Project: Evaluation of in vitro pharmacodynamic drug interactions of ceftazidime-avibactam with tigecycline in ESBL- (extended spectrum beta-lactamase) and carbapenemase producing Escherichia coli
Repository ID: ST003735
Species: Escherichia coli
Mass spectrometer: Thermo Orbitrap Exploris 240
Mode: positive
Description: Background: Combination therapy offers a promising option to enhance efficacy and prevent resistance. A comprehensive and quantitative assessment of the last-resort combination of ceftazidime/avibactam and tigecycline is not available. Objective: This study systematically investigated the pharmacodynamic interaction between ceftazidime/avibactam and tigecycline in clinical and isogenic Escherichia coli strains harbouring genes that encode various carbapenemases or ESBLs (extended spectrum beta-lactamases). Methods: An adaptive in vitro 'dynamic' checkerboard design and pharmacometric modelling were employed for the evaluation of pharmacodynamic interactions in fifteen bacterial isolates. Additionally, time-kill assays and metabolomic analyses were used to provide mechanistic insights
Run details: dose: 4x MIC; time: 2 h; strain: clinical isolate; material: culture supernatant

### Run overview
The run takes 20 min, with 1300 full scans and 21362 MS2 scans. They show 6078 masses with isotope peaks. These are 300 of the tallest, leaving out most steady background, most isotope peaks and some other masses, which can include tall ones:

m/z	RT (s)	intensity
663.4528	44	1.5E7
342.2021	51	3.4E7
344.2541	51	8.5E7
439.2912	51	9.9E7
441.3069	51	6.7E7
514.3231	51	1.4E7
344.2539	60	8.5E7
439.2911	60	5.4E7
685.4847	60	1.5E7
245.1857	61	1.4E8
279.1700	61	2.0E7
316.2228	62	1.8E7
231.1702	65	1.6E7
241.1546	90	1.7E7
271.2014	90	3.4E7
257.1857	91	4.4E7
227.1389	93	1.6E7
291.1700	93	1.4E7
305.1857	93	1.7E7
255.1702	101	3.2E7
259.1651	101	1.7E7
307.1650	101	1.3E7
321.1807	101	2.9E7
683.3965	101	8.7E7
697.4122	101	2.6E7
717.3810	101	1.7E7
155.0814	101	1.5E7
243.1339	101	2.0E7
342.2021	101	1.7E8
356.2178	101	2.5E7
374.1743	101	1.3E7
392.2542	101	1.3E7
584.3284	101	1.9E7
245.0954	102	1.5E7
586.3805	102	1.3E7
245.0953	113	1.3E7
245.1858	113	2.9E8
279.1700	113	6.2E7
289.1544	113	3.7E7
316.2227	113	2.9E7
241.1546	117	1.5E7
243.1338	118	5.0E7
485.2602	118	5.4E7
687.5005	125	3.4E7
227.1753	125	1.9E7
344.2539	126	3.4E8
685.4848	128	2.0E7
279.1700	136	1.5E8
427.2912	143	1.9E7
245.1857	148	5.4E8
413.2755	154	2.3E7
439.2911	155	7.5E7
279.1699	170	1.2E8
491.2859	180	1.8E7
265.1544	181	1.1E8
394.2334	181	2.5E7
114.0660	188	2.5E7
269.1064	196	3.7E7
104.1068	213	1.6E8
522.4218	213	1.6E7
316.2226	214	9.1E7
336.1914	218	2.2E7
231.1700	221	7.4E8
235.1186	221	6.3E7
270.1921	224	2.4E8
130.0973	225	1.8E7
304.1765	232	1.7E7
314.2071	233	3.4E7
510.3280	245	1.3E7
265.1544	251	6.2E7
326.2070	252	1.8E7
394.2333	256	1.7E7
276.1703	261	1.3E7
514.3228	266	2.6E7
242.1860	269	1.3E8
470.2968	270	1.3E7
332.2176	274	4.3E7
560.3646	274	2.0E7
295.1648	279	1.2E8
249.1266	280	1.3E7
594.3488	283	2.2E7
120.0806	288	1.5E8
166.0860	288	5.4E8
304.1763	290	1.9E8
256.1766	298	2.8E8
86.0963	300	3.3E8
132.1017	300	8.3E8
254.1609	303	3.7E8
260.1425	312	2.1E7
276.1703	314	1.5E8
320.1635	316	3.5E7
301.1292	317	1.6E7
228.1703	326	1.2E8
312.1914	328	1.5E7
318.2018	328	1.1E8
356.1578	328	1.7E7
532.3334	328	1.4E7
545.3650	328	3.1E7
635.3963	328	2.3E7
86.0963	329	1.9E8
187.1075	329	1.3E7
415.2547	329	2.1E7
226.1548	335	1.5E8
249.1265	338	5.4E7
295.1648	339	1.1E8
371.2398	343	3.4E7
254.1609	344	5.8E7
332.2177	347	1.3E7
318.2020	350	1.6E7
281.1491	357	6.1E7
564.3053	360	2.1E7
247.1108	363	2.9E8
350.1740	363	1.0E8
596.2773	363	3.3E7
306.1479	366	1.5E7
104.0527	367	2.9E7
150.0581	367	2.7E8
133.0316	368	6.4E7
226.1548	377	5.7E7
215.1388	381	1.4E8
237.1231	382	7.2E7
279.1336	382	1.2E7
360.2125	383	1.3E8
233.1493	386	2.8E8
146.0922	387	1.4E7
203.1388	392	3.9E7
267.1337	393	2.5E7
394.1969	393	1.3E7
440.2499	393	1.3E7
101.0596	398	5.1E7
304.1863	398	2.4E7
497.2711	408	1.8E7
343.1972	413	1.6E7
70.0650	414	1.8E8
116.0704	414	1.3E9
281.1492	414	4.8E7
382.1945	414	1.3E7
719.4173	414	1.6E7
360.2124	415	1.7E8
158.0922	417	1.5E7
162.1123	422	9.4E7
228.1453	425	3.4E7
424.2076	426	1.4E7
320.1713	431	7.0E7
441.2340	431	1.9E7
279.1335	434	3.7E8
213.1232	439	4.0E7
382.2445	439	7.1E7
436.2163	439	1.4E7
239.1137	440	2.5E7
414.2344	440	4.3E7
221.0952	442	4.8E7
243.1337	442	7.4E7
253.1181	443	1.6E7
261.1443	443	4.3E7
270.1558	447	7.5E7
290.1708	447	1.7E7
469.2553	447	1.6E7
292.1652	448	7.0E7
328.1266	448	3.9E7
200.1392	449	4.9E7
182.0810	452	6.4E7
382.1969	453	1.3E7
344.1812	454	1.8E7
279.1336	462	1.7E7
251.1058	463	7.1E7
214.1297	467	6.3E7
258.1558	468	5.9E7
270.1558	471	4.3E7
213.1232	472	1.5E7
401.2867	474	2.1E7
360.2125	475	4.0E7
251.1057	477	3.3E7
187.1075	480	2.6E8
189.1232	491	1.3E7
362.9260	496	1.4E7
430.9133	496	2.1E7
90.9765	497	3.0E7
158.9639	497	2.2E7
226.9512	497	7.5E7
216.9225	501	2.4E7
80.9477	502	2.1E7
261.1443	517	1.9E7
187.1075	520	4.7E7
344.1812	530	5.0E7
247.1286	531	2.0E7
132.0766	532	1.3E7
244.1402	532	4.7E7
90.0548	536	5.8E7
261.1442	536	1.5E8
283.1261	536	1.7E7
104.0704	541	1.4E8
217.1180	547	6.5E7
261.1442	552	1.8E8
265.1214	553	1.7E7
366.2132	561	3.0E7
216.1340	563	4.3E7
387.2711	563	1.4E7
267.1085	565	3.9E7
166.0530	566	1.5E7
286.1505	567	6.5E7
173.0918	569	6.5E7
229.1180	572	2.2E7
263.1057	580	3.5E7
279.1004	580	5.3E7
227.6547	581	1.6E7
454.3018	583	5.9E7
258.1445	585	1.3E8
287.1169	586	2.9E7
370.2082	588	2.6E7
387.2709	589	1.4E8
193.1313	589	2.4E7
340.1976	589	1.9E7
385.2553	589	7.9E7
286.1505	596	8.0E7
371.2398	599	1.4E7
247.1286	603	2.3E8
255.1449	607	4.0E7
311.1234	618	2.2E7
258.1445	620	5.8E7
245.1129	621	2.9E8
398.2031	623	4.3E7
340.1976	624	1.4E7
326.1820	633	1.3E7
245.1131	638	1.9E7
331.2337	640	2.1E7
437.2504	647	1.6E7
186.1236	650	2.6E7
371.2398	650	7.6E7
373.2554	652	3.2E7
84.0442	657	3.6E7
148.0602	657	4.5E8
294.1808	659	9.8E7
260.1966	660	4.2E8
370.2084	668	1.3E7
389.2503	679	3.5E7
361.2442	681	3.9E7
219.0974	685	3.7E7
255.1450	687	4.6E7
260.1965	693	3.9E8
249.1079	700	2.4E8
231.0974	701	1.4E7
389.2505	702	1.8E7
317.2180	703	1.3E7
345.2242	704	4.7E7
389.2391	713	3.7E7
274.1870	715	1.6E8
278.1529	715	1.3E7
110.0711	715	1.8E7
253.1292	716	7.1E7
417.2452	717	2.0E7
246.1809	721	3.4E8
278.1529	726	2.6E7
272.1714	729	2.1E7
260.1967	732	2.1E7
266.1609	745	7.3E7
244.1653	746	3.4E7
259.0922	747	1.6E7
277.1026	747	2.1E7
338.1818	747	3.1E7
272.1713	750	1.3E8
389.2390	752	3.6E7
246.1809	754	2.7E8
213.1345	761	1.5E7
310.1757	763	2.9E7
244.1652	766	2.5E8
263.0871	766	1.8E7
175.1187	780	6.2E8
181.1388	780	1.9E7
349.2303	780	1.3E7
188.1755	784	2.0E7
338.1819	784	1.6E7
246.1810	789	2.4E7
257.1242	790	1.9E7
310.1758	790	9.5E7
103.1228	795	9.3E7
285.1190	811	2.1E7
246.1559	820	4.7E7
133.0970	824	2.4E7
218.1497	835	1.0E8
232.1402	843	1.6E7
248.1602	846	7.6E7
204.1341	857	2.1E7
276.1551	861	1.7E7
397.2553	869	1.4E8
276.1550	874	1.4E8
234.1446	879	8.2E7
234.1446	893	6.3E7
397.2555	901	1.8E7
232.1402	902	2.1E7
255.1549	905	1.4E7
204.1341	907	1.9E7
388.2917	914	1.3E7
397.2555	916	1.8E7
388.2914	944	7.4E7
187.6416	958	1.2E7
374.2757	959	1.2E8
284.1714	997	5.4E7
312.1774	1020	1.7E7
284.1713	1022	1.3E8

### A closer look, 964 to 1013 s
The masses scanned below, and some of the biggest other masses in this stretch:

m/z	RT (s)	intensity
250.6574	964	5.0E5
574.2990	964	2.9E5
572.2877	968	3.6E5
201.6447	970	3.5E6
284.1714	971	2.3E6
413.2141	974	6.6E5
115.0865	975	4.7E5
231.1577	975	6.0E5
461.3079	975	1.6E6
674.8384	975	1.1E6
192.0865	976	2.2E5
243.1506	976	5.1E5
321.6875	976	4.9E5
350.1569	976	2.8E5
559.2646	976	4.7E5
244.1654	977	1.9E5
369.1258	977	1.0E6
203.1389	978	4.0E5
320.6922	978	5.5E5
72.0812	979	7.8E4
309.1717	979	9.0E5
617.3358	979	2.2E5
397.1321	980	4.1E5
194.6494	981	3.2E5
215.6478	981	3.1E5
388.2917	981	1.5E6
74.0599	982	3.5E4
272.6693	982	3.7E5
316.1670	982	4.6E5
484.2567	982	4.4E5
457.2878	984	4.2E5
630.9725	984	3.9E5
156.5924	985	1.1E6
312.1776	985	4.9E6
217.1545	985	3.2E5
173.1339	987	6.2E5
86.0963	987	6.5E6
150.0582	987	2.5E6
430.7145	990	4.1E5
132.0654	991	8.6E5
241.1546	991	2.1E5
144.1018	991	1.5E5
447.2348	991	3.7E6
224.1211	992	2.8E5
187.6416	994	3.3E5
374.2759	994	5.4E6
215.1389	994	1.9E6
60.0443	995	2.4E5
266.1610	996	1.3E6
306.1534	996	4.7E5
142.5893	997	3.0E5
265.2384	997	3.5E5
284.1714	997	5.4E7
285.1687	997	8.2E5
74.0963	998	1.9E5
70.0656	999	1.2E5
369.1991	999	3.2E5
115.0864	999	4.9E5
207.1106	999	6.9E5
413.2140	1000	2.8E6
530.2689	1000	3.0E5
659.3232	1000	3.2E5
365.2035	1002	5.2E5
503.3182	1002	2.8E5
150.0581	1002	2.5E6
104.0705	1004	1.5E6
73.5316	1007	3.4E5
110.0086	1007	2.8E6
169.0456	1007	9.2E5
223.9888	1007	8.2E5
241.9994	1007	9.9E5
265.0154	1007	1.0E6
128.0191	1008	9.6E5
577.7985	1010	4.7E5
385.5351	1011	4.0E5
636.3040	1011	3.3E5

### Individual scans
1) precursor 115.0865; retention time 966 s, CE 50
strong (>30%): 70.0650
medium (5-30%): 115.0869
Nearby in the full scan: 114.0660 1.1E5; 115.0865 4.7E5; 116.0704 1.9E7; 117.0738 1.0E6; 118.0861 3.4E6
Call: Ion C5H11N2O+, likely [M+H]+ of C5H10N2O; structure open. Estimated probability 0.84.
Fragment ions: m/z 115.0869 precursor; m/z 70.0650 C4H8N+ (CH3NO lost)

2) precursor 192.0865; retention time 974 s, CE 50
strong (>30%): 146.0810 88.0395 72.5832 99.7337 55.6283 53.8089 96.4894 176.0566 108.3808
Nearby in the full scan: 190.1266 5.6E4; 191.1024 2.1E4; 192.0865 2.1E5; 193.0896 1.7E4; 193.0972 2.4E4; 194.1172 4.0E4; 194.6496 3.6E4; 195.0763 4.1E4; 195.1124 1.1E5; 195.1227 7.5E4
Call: Ion C7H14NO5+, likely [M+H]+ of C7H13NO5; structure open. Some main peaks are unassigned, so the spectrum may be mixed.

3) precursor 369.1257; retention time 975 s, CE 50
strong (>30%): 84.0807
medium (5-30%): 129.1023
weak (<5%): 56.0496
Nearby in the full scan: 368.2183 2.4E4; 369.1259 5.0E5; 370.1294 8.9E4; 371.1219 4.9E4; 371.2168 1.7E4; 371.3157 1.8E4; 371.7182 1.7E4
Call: Ion C12H25N4O5S2+, likely [M+H]+ of C12H24N4O5S2; structure open. Estimated probability 0.85.
Fragment ions: m/z 129.1023 C6H13N2O+; m/z 84.0807 C5H10N+; m/z 56.0496 C3H6N+
Chance of each structure for C12H24N4O5S2 [M+H]+: 0.14 NCCCCC(N)C(=O)NC(CSSCC(N)C(=O)O)C(=O)O (in silico); 0.86 not listed

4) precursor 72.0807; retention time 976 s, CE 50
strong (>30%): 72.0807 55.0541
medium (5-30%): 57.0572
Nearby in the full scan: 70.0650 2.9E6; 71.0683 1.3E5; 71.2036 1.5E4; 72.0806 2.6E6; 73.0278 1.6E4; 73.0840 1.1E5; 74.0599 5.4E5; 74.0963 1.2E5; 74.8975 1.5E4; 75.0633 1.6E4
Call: Ion formula C4H10N+; adduct and structure open. Possibly formed in the source. Estimated probability 1.00.
Fragment ions: m/z 72.0807 precursor; m/z 55.0541 C4H7+ (NH3 lost)

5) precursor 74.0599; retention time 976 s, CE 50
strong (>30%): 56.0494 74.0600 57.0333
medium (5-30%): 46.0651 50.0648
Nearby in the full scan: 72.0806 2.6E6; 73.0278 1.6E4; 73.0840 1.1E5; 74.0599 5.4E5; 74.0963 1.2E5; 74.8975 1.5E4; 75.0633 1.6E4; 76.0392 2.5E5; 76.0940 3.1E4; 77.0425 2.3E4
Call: Ion C3H8NO+, likely [M+H]+ of C3H7NO; structure open. Estimated probability 0.89.
Fragment ions: m/z 74.0600 precursor; m/z 57.0333 C3H5O+ (NH3 lost); m/z 56.0494 C3H6N+ (H2O lost); m/z 46.0651 C2H8N+ (CO lost)
Chance of each structure for C3H7NO [M+H]+: 0.39 Aminoacetone, CC(=O)CN; 0.09 Propanamide, CCC(N)=O; 0.03 2-aminoprop-2-en-1-ol, C=C(N)CO; 0.49 not listed

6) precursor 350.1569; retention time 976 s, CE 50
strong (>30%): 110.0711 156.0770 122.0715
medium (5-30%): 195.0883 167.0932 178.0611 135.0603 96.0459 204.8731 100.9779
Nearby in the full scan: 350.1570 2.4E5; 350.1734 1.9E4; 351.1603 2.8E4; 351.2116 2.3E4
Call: Tentatively NCC(=O)NC(Cc1cnc[nH]1)C(=O)NC(Cc1cnc[nH]1)C(=O)O or a related isomer (C14H19N7O4, [M+H]+). Estimated probability 0.51.
Fragment ions: m/z 195.0883 C8H11N4O2+; m/z 178.0611 C8H8N3O2+; m/z 167.0932 C7H11N4O+; m/z 156.0770 C6H10N3O2+; m/z 122.0715 C6H8N3+; m/z 110.0711 C5H8N3+
Chance of each structure for C14H19N7O4 [M+H]+: 0.26 NCC(=O)NC(Cc1cnc[nH]1)C(=O)NC(Cc1cnc[nH]1)C(=O)O; 0.14 NC(Cc1cnc[nH]1)C(=O)NCC(=O)NC(Cc1cnc[nH]1)C(=O)O; 0.60 not listed

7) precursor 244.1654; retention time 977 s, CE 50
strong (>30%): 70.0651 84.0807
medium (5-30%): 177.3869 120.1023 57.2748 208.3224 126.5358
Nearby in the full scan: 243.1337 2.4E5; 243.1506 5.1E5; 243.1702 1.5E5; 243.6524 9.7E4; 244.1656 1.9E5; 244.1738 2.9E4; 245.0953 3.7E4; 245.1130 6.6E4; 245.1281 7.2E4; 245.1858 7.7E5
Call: Ion C11H22N3O3+, likely [M+H]+ of C11H21N3O3; structure open. Estimated probability 0.79. Class: Carboxylic acids and derivatives.
Fragment ions: m/z 120.1023 C5H14NO2+; m/z 84.0807 C5H10N+; m/z 70.0651 C4H8N+
Chance of each structure for C11H21N3O3 [M+H]+: 0.40 prolyllysine, NCCCCC(NC(=O)C1CCCN1)C(=O)O; 0.60 not listed

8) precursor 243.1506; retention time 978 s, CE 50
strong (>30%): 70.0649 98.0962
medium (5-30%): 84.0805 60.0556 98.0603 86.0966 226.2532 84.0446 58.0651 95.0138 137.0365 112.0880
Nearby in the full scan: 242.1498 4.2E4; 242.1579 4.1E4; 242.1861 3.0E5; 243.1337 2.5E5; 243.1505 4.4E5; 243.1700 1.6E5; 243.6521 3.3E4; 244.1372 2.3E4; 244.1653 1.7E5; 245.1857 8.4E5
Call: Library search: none. No formula scored well. Low-mass fragments fit 98.0962 C6H12N+, 98.0603 C5H8NO+, 84.0805 C5H10N+, 84.0446 C4H6NO+, 70.0649 C4H8N+, 58.0651 C3H8N+. Often a marker: 84.0805 (lysine or pipecolate immonium), 70.0649 (proline immonium); isomers are possible.

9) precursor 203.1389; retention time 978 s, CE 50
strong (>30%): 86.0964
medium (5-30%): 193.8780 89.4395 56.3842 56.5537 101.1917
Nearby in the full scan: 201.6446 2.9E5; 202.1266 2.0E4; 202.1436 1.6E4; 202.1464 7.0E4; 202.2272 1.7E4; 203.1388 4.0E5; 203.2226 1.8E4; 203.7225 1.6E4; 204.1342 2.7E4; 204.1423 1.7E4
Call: Ion formula C9H19N2O3+; adduct and structure open. This scan alone may not settle the call. Some main peaks are unassigned, so the spectrum may be mixed.

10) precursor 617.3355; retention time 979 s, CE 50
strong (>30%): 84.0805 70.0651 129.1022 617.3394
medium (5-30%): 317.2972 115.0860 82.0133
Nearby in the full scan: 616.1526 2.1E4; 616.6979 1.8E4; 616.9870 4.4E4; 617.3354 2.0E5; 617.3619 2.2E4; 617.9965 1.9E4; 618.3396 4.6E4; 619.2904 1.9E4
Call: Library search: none. No formula scored well. Low-mass fragments fit 129.1022 C6H13N2O+, 84.0805 C5H10N+, 70.0651 C4H8N+. Often a marker: 84.0805 (lysine or pipecolate immonium), 70.0651 (proline immonium); isomers are possible.

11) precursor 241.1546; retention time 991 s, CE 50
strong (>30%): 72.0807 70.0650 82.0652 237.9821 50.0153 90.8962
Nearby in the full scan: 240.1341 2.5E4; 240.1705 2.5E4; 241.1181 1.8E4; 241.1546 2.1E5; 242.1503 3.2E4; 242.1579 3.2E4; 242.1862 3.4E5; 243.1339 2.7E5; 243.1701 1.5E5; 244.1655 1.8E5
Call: Ion formula C12H21N2O3+; adduct and structure open. Estimated probability 0.98.
Fragment ions: m/z 82.0652 C5H8N+; m/z 72.0807 C4H10N+; m/z 70.0650 C4H8N+; m/z 50.0153 C4H2+•

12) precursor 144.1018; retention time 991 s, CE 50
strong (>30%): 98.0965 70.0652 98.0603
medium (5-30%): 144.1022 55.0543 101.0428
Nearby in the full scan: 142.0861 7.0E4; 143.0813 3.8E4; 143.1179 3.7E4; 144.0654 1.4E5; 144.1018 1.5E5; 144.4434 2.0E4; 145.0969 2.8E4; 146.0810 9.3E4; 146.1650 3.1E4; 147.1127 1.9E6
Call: Ion formula C7H14NO2+; adduct and structure open. Estimated probability 1.00.
Fragment ions: m/z 144.1022 precursor; m/z 98.0965 C6H12N+ (CH2O2 lost); m/z 98.0603 C5H8NO+ (C2H6O lost); m/z 70.0652 C4H8N+ (C3H6O2 lost); m/z 55.0543 C4H7+ (C3H7NO2 lost)

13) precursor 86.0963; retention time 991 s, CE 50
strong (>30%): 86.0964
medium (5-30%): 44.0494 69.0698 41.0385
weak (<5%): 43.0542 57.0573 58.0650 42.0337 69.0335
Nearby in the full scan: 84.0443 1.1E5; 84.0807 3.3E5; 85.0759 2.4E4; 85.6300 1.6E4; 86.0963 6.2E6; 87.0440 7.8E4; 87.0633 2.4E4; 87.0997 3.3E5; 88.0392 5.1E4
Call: Ion formula C5H12N+; adduct and structure open. Possibly formed in the source. Estimated probability 1.00.
Fragment ions: m/z 86.0964 precursor; m/z 69.0698 C5H9+ (NH3 lost); m/z 58.0650 C3H8N+ (C2H4 lost); m/z 44.0494 C2H6N+ (C3H6 lost); m/z 43.0542 C3H7+ (C2H5N lost); m/z 42.0337 C2H4N+ (C3H8 lost); m/z 41.0385 C3H5+ (C2H7N lost)

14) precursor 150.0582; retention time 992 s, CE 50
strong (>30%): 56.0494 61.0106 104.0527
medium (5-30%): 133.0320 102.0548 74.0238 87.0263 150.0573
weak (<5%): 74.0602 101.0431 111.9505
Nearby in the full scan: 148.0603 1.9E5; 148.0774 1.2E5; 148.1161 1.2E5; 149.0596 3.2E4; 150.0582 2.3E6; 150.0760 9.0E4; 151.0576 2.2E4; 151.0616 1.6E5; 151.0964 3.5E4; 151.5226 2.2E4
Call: Level 2: Methionine | C5H11NO2S | [M+H]+ | O=C(O)C(N)CCSC.
Fragment ions: m/z 150.0573 precursor; m/z 133.0320 C5H9O2S+ (NH3 lost); m/z 104.0527 C4H10NS+ (CH2O2 lost); m/z 102.0548 C4H8NO2+ (CH4S lost); m/z 87.0263 C4H7S+ (CH5NO2 lost); m/z 74.0602 C3H8NO+ (C2H4OS lost); m/z 74.0238 C2H4NO2+ (C3H8S lost); m/z 61.0106 C2H5S+ (C3H7NO2 lost); m/z 56.0494 C3H6N+ (C2H6O2S lost)

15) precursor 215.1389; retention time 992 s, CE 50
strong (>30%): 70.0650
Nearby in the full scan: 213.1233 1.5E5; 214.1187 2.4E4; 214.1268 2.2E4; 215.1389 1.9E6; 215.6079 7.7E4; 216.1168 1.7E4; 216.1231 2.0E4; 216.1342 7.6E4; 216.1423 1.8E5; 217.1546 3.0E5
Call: Ion C10H19N2O3+, likely [M+H]+ of C10H18N2O3; structure open. Estimated probability 0.99.
Fragment ions: m/z 70.0650 C4H8N+
Chance of each structure for C10H18N2O3 [M+H]+: 0.41 H-Pro-Val-OH, CC(C)C(NC(=O)C1CCCN1)C(=O)O; 0.59 not listed

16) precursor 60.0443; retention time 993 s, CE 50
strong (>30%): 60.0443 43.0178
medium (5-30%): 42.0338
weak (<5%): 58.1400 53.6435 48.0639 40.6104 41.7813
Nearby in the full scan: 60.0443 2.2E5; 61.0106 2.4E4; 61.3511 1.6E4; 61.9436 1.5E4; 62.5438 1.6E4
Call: Ion formula C2H6NO+; adduct and structure open. Estimated probability 1.00.
Fragment ions: m/z 60.0443 precursor; m/z 43.0178 C2H3O+ (NH3 lost); m/z 42.0338 C2H4N+ (H2O lost)
Chance of each structure for C2H5NO [M+H]+: 0.05 N-Methylformamide, CNC=O; 0.05 Aminoacetaldehyde, NCC=O; 0.05 Acetamide, CC(N)=O; 0.85 not listed

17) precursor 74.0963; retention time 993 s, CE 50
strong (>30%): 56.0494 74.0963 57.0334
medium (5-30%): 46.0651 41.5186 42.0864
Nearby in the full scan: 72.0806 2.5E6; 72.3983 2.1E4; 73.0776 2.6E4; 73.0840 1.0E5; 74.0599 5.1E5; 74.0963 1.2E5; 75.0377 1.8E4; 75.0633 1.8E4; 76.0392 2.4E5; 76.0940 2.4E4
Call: Best ion formula, uncertain: C4H12N+. The spectrum may be mixed.

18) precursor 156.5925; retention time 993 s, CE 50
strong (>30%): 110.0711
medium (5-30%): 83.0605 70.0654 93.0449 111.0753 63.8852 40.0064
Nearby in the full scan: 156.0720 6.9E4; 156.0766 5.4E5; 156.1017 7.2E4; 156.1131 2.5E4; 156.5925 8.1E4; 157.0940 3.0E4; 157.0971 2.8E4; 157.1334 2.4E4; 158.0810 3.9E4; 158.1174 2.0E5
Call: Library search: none. No formula scored well. The spectrum may be mixed.

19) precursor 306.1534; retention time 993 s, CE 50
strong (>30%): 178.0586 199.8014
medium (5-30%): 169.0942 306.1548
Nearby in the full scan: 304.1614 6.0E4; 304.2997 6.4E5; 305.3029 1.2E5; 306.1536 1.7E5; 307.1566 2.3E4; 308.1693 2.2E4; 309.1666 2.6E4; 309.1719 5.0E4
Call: Best ion formula, uncertain: C12H21N5NaO3+. Estimated probability 0.51.
Fragment ions: m/z 306.1548 precursor; m/z 178.0586 C6H9N3NaO2+; m/z 169.0942 C6H14N2NaO2+

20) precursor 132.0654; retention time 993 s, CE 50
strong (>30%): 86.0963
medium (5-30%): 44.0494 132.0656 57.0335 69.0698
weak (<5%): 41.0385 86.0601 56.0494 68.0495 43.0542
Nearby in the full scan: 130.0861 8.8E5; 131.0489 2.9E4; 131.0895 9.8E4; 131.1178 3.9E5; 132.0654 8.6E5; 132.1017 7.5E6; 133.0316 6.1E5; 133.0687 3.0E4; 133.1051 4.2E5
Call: Ion formula C5H10NO3+; adduct and structure open. Some main peaks are unassigned, so the spectrum may be mixed. The spectrum may be mixed.

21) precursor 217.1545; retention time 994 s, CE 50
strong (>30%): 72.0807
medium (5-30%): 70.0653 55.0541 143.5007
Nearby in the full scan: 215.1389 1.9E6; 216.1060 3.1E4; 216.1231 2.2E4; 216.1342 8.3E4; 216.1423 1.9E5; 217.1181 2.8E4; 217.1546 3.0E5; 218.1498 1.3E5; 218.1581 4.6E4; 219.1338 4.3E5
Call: Ion C10H21N2O3+, likely [M+H]+ of C10H20N2O3; structure open. Estimated probability 0.97.
Fragment ions: m/z 72.0807 C4H10N+; m/z 70.0653 C4H8N+; m/z 55.0541 C4H7+
Chance of each structure for C10H20N2O3 [M+H]+: 0.15 Valylvaline, CC(C)C(N)C(=O)NC(C(=O)O)C(C)C; 0.85 not listed

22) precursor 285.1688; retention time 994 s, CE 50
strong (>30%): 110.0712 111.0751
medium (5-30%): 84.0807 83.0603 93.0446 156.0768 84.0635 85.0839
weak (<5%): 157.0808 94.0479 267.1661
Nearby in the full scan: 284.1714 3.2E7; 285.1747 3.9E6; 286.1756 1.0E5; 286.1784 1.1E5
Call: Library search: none. No formula scored well. Low-mass fragments fit 156.0768 C6H10N3O2+, 110.0712 C5H8N3+, 93.0446 C5H5N2+, 84.0807 C5H10N+, 83.0603 C4H7N2+. Often a marker: 110.0712 (histidine immonium); isomers are possible. The spectrum may be mixed.

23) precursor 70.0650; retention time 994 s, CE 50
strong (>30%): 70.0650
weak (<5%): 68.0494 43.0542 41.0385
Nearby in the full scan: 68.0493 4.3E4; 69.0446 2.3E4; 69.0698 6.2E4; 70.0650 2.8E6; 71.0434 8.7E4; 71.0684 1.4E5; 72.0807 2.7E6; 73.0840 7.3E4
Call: Ion formula C4H8N+; adduct and structure open. Estimated probability 0.99.
Fragment ions: m/z 70.0650 precursor; m/z 43.0542 C3H7+ (HCN lost); m/z 41.0385 C3H5+ (CH3N lost)

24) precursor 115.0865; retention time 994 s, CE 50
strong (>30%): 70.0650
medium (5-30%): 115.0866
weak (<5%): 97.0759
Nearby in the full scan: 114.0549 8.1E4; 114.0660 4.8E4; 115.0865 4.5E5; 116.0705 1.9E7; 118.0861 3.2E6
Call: Ion formula C5H11N2O+; adduct and structure open. Estimated probability 1.00. Class: Carboxylic acids and derivatives.
Fragment ions: m/z 115.0866 precursor; m/z 97.0759 C5H9N2+ (H2O lost); m/z 70.0650 C4H8N+ (CH3NO lost)
Chance of each structure: 0.27 3-aminopiperidin-2-one, NC1CCCNC1=O as [M+H]+; 0.27 Ornithine, NCCCC(N)C(=O)O as [M+H-H2O]+; 0.07 prolinamide, NC(=O)C1CCCN1 as [M+H]+; 0.39 not listed

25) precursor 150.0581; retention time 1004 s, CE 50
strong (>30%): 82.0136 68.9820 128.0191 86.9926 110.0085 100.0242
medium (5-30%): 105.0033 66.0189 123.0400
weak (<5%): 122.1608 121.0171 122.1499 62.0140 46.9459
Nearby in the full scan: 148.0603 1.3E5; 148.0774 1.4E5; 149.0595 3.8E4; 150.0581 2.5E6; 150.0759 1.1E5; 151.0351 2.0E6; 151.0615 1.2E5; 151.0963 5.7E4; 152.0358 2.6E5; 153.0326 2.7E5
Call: Best ion formula, uncertain: C5H12NO2S+. Some main peaks are unassigned, so the spectrum may be mixed.

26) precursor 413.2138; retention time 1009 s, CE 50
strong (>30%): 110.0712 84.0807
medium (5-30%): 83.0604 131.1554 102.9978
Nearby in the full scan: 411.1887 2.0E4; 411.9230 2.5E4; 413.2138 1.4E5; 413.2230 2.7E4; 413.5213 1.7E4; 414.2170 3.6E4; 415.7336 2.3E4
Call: Best ion formula, uncertain: C17H29N6O6+. Estimated probability 0.56.
Fragment ions: m/z 110.0712 C5H8N3+; m/z 84.0807 C5H10N+; m/z 83.0604 C4H7N2+
Chance of each structure for C17H28N6O6 [M+H]+: 0.07 COC(=O)C(CC(=O)O)NC(=O)C(CCCCN)NC(=O)C(N)Cc1cnc[nH]1 (in silico); 0.05 histidylglutamyllysine, NCCCCC(NC(=O)C(CCC(=O)O)NC(=O)C(N)Cc1cnc[nH]1)C(=O)O; 0.88 not listed

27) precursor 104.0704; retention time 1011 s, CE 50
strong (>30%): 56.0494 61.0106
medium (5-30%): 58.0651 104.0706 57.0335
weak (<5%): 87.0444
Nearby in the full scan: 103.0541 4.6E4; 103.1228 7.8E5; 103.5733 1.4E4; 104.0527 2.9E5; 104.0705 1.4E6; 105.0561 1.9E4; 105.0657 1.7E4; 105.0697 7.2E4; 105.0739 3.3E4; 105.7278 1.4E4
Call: Ion C4H10NO2+, likely [M+H]+ of C4H9NO2; structure open. Estimated probability 0.86.
Fragment ions: m/z 104.0706 precursor; m/z 58.0651 C3H8N+ (CH2O2 lost); m/z 57.0335 C3H5O+ (CH5NO lost); m/z 56.0494 C3H6N+ (CH4O2 lost)
Chance of each structure for C4H9NO2 [M+H]+: 0.11 (3-aminooxetan-3-yl)methanol, NC1(CO)COC1; 0.89 not listed

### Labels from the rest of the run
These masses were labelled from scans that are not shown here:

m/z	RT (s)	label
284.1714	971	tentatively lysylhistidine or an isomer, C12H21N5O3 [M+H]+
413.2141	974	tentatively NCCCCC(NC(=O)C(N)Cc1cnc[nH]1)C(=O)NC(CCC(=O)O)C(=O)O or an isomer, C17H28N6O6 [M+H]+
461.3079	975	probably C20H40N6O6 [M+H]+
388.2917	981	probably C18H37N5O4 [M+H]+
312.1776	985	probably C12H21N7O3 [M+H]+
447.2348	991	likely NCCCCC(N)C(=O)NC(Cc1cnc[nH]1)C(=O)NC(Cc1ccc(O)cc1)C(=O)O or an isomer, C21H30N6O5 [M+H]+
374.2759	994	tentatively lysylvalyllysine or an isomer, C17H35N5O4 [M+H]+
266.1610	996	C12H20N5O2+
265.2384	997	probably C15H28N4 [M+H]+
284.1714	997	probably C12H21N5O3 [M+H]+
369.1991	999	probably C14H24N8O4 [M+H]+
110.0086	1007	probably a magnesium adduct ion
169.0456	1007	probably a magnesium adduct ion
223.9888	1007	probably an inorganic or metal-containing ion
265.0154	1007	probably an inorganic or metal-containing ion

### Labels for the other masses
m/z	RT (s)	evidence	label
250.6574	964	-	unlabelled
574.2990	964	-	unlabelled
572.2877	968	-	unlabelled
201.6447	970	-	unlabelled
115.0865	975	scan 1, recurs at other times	probably C5H10N2O [M+H]+ (perhaps background, or a peak's tail)
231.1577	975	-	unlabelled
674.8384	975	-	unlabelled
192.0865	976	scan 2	probably C7H13NO5 [M+H]+ (the spectrum may be mixed)
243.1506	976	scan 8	unlabelled
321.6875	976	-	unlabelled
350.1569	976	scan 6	tentatively NCC(=O)NC(Cc1cnc[nH]1)C(=O)NC(Cc1cnc[nH]1)C(=O)O or an isomer, C14H19N7O4 [M+H]+
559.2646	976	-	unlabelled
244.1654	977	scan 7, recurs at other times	probably C11H21N3O3 [M+H]+ (perhaps background, or a peak's tail)
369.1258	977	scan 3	probably C12H24N4O5S2 [M+H]+
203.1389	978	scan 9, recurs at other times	probably C9H19N2O3+ (the spectrum may be mixed) (perhaps background, or a peak's tail)
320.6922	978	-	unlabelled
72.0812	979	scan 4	C4H10N+
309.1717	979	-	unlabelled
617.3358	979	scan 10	unlabelled
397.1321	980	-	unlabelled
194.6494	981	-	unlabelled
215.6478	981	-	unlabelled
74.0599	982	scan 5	probably C3H7NO [M+H]+
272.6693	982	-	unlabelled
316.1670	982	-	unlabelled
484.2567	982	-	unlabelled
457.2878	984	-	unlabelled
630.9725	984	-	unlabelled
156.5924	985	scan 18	unlabelled
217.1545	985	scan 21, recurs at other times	probably C10H20N2O3 [M+H]+ (perhaps background, or a peak's tail)
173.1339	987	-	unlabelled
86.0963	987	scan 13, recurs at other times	C5H12N+ (perhaps background, or a peak's tail)
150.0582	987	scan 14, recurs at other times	putatively Methionine, C5H11NO2S [M+H]+ (perhaps background, or a peak's tail)
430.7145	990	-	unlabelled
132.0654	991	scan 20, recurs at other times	probably C5H10NO3+ (the spectrum may be mixed) (perhaps background, or a peak's tail)
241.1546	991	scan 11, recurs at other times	C12H21N2O3+ (perhaps background, or a peak's tail)
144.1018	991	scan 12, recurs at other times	C7H14NO2+ (perhaps background, or a peak's tail)
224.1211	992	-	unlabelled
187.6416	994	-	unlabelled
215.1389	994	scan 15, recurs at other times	probably C10H18N2O3 [M+H]+ (perhaps background, or a peak's tail)
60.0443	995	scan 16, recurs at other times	C2H6NO+ (perhaps background, or a peak's tail)
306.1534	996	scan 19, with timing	probably [M+Na]+ of the molecule that gives 284.1714 (C12H21N5O3)
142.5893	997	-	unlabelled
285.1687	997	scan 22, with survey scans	probably an isotope peak of 284.1714
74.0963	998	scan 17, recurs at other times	tentatively C4H12N+ (the spectrum may be mixed) (perhaps background, or a peak's tail)
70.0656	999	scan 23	C4H8N+
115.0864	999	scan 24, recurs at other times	C5H11N2O+ (perhaps background, or a peak's tail)
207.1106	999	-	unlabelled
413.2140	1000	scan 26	tentatively C17H29N6O6+
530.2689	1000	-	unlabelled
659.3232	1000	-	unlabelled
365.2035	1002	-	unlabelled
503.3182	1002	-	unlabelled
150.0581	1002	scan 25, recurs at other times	tentatively C5H12NO2S+ (the spectrum may be mixed) (perhaps background, or a peak's tail)
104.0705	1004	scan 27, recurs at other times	probably C4H9NO2 [M+H]+ (perhaps background, or a peak's tail)
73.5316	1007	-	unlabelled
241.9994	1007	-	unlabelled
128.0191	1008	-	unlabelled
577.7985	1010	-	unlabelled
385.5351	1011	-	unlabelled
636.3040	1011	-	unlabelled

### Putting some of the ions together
- At 997 s, 2 masses probably come from one molecule, C12H21N5O3: 284.1714 [M+H]+ and 306.1534 [M+Na]+.